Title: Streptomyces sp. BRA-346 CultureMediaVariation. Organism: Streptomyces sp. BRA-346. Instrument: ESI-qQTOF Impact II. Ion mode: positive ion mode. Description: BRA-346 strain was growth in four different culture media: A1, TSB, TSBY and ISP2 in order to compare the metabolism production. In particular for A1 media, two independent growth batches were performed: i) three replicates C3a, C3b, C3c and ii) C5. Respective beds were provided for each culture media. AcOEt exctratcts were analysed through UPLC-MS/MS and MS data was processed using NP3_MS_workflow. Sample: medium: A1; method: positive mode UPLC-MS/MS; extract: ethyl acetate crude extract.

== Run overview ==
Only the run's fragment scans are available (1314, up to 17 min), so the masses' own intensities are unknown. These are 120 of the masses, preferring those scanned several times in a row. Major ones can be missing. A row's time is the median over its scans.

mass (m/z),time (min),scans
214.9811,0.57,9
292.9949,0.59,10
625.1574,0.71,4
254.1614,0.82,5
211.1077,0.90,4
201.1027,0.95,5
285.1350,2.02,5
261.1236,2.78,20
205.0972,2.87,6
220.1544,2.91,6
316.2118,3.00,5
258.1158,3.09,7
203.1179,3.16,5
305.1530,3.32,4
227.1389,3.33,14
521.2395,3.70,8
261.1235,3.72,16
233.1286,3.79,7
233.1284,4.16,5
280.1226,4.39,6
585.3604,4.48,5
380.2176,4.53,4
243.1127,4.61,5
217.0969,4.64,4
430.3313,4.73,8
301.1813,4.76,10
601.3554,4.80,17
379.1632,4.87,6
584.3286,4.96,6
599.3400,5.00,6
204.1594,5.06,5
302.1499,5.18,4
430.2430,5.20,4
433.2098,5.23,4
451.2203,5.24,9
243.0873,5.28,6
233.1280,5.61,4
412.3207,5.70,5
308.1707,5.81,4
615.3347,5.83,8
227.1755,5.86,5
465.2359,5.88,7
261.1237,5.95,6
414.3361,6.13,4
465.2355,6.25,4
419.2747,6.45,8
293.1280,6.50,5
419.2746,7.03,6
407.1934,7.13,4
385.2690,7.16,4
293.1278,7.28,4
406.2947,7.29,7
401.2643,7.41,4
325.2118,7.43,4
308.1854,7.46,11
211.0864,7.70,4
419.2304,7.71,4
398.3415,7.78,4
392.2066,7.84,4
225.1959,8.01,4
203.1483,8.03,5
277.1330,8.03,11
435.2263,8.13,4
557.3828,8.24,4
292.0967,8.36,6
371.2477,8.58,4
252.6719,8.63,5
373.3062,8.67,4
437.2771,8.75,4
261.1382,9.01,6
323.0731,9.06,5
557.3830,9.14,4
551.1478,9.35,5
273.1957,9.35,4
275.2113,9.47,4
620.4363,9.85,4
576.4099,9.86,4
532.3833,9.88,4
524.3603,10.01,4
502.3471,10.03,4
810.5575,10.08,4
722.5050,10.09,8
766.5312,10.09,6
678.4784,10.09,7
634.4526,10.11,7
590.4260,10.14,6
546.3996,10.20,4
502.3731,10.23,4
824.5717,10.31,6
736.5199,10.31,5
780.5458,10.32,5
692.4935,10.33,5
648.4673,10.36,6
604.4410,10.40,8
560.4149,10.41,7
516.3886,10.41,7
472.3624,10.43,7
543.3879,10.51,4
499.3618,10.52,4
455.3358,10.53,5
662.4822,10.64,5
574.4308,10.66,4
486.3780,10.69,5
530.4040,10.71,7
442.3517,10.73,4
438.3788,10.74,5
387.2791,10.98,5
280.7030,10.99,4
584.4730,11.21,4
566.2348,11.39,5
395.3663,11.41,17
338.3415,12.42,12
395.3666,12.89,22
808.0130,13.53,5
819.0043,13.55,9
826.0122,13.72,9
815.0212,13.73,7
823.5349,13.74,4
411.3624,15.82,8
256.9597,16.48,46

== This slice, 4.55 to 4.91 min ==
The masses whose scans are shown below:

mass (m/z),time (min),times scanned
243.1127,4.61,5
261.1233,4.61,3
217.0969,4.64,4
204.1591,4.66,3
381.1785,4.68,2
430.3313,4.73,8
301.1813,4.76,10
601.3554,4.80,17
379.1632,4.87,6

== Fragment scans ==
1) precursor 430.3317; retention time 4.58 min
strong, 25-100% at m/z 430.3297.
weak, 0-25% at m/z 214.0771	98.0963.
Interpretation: Ion formula C27H44NO3+; adduct and structure open. Estimated probability 0.93.
Peaks:
- 98.0963: C6H12N+
- 430.3297: precursor

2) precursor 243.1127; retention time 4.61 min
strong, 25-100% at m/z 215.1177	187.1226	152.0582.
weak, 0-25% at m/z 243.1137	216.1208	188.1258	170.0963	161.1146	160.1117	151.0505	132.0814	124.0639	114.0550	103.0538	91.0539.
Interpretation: Ion formula C14H15N2O2+; adduct and structure open. Estimated probability 1.00.
Peaks:
- 91.0539: C7H7+
- 103.0538: C8H7+
- 132.0814: C9H10N+
- 151.0505: C7H7N2O2+
- 152.0582: C7H8N2O2+•
- 160.1117: C11H14N+
- 170.0963: C12H12N+
- 187.1226: C12H15N2+
- 215.1177: C13H15N2O+
- 243.1137: precursor

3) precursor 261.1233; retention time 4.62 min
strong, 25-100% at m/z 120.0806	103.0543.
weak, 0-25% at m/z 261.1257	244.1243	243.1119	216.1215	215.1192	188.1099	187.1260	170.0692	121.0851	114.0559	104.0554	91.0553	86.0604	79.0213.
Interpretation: Formula C14H16N2O3, ion [M+H]+. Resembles cyclo(-L-Phe-D-6-Hyp) (O=C1C(Cc2ccccc2)NC(=O)C2(O)CCCN12) but not peak for peak; possibly an isomer. (Organic acids and derivatives / Carboxylic acids and derivatives).
Peaks:
- 86.0604: C4H8NO+
- 103.0543: C8H7+
- 114.0559: C5H8NO2+
- 120.0806: C8H10N+
- 215.1192: C13H15N2O+
- 261.1257: precursor

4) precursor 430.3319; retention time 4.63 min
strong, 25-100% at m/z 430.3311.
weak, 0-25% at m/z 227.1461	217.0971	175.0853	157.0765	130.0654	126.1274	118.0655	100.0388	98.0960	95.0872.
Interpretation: Ion formula C27H44NO3+; adduct and structure open. A better scan would help confirm this. Estimated probability 0.95.
Peaks:
- 98.0960: C6H12N+
- 100.0388: C4H6NO2+
- 118.0655: C8H8N+
- 126.1274: C8H16N+
- 130.0654: C9H8N+
- 430.3311: precursor

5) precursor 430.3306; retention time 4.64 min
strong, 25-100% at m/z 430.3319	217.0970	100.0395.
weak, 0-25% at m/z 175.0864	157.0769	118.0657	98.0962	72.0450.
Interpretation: Ion formula C27H44NO3+; adduct and structure open. A better scan would help confirm this.

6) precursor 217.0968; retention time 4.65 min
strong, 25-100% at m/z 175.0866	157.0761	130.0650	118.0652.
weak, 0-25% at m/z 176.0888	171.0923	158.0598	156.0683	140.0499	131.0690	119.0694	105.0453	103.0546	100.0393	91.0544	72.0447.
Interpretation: Ion formula C12H13N2O2+; adduct and structure open. Estimated probability 1.00. Likely class: Indoles and derivatives.
Peaks:
- 91.0544: C7H7+
- 100.0393: C4H6NO2+
- 103.0546: C8H7+
- 118.0652: C8H8N+
- 130.0650: C9H8N+
- 157.0761: C10H9N2+
- 158.0598: C10H8NO+
- 175.0866: C10H11N2O+

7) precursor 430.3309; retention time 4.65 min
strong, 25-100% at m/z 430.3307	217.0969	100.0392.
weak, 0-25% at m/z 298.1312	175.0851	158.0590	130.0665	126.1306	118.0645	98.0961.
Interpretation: Ion formula C27H44NO3+; adduct and structure open. A better scan would help confirm this.

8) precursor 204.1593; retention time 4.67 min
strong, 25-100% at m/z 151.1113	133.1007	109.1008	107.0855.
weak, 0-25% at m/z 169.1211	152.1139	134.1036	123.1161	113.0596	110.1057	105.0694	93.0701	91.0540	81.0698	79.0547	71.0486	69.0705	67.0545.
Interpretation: Ion C10H22NO3+, likely [M+NH4]+ of C10H18O3; structure open. Estimated probability 0.96.
Peaks:
- 67.0545: C5H7+
- 69.0705: C5H9+
- 79.0547: C6H7+
- 81.0698: C6H9+
- 91.0540: C7H7+
- 93.0701: C7H9+
- 105.0694: C8H9+
- 107.0855: C8H11+
- 109.1008: C8H13+
- 123.1161: C9H15+
- 133.1007: C10H13+
- 151.1113: C10H15O+

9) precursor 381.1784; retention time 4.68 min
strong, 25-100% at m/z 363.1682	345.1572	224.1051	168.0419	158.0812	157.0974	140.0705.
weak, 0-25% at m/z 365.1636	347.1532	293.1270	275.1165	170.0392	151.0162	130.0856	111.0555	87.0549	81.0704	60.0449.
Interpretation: Losses from the precursor: H2O to 363.1682, 2 H2O to 345.1572. By mass alone: 111.0555 C5H7N2O+, 87.0549 C3H7N2O+, 81.0704 C6H9+, 60.0449 C2H6NO+. Candidate ion formulas, none certain: C20H26N2NaO4+ 0.12.

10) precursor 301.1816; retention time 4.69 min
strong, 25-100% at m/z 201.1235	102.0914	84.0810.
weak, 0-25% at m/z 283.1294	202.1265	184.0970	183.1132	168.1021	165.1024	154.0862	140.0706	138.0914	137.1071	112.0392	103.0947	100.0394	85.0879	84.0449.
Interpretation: By mass alone: 100.0394 C4H6NO2+, 84.0810 C5H10N+. Often a marker: 84.0810 (lysine or pipecolate immonium); isomers are possible.

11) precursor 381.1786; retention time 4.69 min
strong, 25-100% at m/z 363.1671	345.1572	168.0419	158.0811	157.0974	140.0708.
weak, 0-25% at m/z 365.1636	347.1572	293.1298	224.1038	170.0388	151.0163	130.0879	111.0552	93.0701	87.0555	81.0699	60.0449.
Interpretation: Losses from the precursor: H2O to 363.1671, 2 H2O to 345.1572. By mass alone: 140.0708 C7H10NO2+, 111.0552 C5H7N2O+, 93.0701 C7H9+, 87.0555 C3H7N2O+, 81.0699 C6H9+, 60.0449 C2H6NO+. Candidate ion formulas, none certain: C20H26N2NaO4+ 0.19; C16H30ClN2O6+ 0.10.

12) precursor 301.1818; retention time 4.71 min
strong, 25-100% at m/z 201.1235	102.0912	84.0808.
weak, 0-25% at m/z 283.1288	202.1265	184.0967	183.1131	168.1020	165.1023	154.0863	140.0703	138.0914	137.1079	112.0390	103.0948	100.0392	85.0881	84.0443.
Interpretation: By mass alone: 100.0392 C4H6NO2+, 84.0808 C5H10N+. Often a marker: 84.0808 (lysine or pipecolate immonium); isomers are possible.

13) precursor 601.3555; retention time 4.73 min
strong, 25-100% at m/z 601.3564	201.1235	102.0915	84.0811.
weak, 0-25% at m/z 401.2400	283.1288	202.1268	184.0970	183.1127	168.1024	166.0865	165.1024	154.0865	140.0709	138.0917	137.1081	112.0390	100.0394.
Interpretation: Neutral formula C27H48N6O9 ([M+H]+); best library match deferrioxamine E, SMILES O=C1CCC(=O)N(O)CCCCCNC(=O)CCC(=O)N(O)CCCCCNC(=O)CCC(=O)N(O)CCCCCN1. (Phenylpropanoids and polyketides > Macrolactams).
Peaks:
- 84.0811: C5H10N+
- 100.0394: C4H6NO2+
- 102.0915: C5H12NO+
- 112.0390: C5H6NO2+
- 137.1081: C8H13N2+
- 138.0917: C8H12NO+
- 140.0709: C7H10NO2+
- 154.0865: C8H12NO2+
- 165.1024: C9H13N2O+
- 166.0865: C9H12NO2+
- 168.1024: C9H14NO2+
- 183.1127: C9H15N2O2+
- 184.0970: C9H14NO3+
- 201.1235: C9H17N2O3+
- 401.2400: C18H33N4O6+
- 601.3564: precursor

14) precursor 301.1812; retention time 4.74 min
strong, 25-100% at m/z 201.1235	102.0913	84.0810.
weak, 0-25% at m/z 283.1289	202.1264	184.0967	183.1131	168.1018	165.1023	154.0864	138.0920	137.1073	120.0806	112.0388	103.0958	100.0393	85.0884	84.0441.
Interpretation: By mass alone: 138.0920 C8H12NO+, 100.0393 C4H6NO2+, 84.0810 C5H10N+. Often a marker: 84.0810 (lysine or pipecolate immonium); isomers are possible.

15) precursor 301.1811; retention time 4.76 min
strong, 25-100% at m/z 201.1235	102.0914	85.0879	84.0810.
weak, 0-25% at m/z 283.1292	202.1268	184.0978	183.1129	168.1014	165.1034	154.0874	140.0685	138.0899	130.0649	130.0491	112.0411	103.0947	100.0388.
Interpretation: By mass alone: 100.0388 C4H6NO2+, 84.0810 C5H10N+. Often a marker: 84.0810 (lysine or pipecolate immonium); isomers are possible.

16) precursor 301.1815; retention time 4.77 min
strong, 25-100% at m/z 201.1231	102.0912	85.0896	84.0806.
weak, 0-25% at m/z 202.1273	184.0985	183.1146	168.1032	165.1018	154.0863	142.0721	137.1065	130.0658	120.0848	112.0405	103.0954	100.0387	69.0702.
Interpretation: By mass alone: 100.0387 C4H6NO2+, 84.0806 C5H10N+. Often a marker: 84.0806 (lysine or pipecolate immonium); isomers are possible.

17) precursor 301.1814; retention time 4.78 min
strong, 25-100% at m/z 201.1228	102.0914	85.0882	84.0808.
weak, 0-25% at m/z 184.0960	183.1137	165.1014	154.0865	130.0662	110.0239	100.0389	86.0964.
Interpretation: By mass alone: 100.0389 C4H6NO2+, 86.0964 C5H12N+, 84.0808 C5H10N+. Often a marker: 84.0808 (lysine or pipecolate immonium); isomers are possible.

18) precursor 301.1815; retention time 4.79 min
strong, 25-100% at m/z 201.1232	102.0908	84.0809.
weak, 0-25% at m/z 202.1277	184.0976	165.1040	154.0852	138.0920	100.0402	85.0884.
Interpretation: By mass alone: 100.0402 C4H6NO2+, 84.0809 C5H10N+. Often a marker: 84.0809 (lysine or pipecolate immonium); isomers are possible.

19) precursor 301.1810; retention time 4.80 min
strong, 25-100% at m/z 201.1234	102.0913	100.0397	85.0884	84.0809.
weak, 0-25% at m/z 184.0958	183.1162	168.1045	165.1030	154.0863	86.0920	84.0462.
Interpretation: By mass alone: 100.0397 C4H6NO2+, 84.0809 C5H10N+. Often a marker: 84.0809 (lysine or pipecolate immonium); isomers are possible.

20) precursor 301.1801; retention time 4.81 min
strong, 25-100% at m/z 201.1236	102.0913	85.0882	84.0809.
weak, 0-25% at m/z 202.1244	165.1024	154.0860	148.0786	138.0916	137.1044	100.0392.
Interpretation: By mass alone: 138.0916 C8H12NO+, 100.0392 C4H6NO2+, 84.0809 C5H10N+. Often a marker: 84.0809 (lysine or pipecolate immonium); isomers are possible.

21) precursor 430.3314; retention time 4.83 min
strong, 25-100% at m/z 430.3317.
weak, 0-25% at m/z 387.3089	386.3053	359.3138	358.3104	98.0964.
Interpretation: Ion formula C27H44NO3+; adduct and structure open. Estimated probability 0.98.
Peaks:
- 98.0964: C6H12N+
- 358.3104: C24H40NO+
- 386.3053: C25H40NO2+
- 430.3317: precursor

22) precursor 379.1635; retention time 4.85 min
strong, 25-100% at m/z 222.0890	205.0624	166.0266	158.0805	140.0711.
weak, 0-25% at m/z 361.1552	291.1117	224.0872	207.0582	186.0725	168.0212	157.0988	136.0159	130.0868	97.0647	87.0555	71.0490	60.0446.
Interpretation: By mass alone: 140.0711 C7H10NO2+, 130.0868 C6H12NO2+, 87.0555 C3H7N2O+, 60.0446 C2H6NO+. Candidate ion formulas, none certain: C14H27N4O6S+ 0.10.

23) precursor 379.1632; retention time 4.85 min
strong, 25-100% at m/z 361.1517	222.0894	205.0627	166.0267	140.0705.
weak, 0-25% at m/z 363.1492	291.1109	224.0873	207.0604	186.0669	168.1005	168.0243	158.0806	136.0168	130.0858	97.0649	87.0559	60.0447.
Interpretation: Losses from the precursor: H2O to 361.1517. By mass alone: 87.0559 C3H7N2O+, 60.0447 C2H6NO+.

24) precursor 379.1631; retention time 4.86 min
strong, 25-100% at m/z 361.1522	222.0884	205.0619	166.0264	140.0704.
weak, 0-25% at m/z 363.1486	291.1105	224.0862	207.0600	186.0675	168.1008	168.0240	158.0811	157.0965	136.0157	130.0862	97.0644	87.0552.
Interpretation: Losses from the precursor: H2O to 361.1522. By mass alone: 87.0552 C3H7N2O+.

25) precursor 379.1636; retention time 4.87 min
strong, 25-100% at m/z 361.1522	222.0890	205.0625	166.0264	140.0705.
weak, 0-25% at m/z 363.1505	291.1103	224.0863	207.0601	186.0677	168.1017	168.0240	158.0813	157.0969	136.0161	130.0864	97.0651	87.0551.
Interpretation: Losses from the precursor: H2O to 361.1522. By mass alone: 97.0651 C6H9O+, 87.0551 C3H7N2O+.

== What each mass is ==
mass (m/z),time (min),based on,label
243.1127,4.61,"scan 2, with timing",probably [M+H-H2O]+ of the molecule that gives 261.1233 (tentatively cyclo(-L-Phe-D-6-Hyp) or an isomer)
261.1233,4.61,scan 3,"tentatively cyclo(-L-Phe-D-6-Hyp) or an isomer, C14H16N2O3 [M+H]+"
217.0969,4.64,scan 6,C12H13N2O2+
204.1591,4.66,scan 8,probably C10H18O3 [M+NH4]+
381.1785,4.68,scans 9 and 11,not assigned
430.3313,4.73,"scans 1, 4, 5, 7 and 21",C27H44NO3+
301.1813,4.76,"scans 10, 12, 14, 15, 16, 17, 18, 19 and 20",not assigned
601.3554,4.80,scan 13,"putatively deferrioxamine E, C27H48N6O9 [M+H]+"
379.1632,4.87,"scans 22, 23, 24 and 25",not assigned

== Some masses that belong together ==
- At 4.61 min, 2 masses probably come from one molecule, tentatively cyclo(-L-Phe-D-6-Hyp) or an isomer (C14H16N2O3): 261.1233 [M+H]+ and 243.1127 [M+H-H2O]+.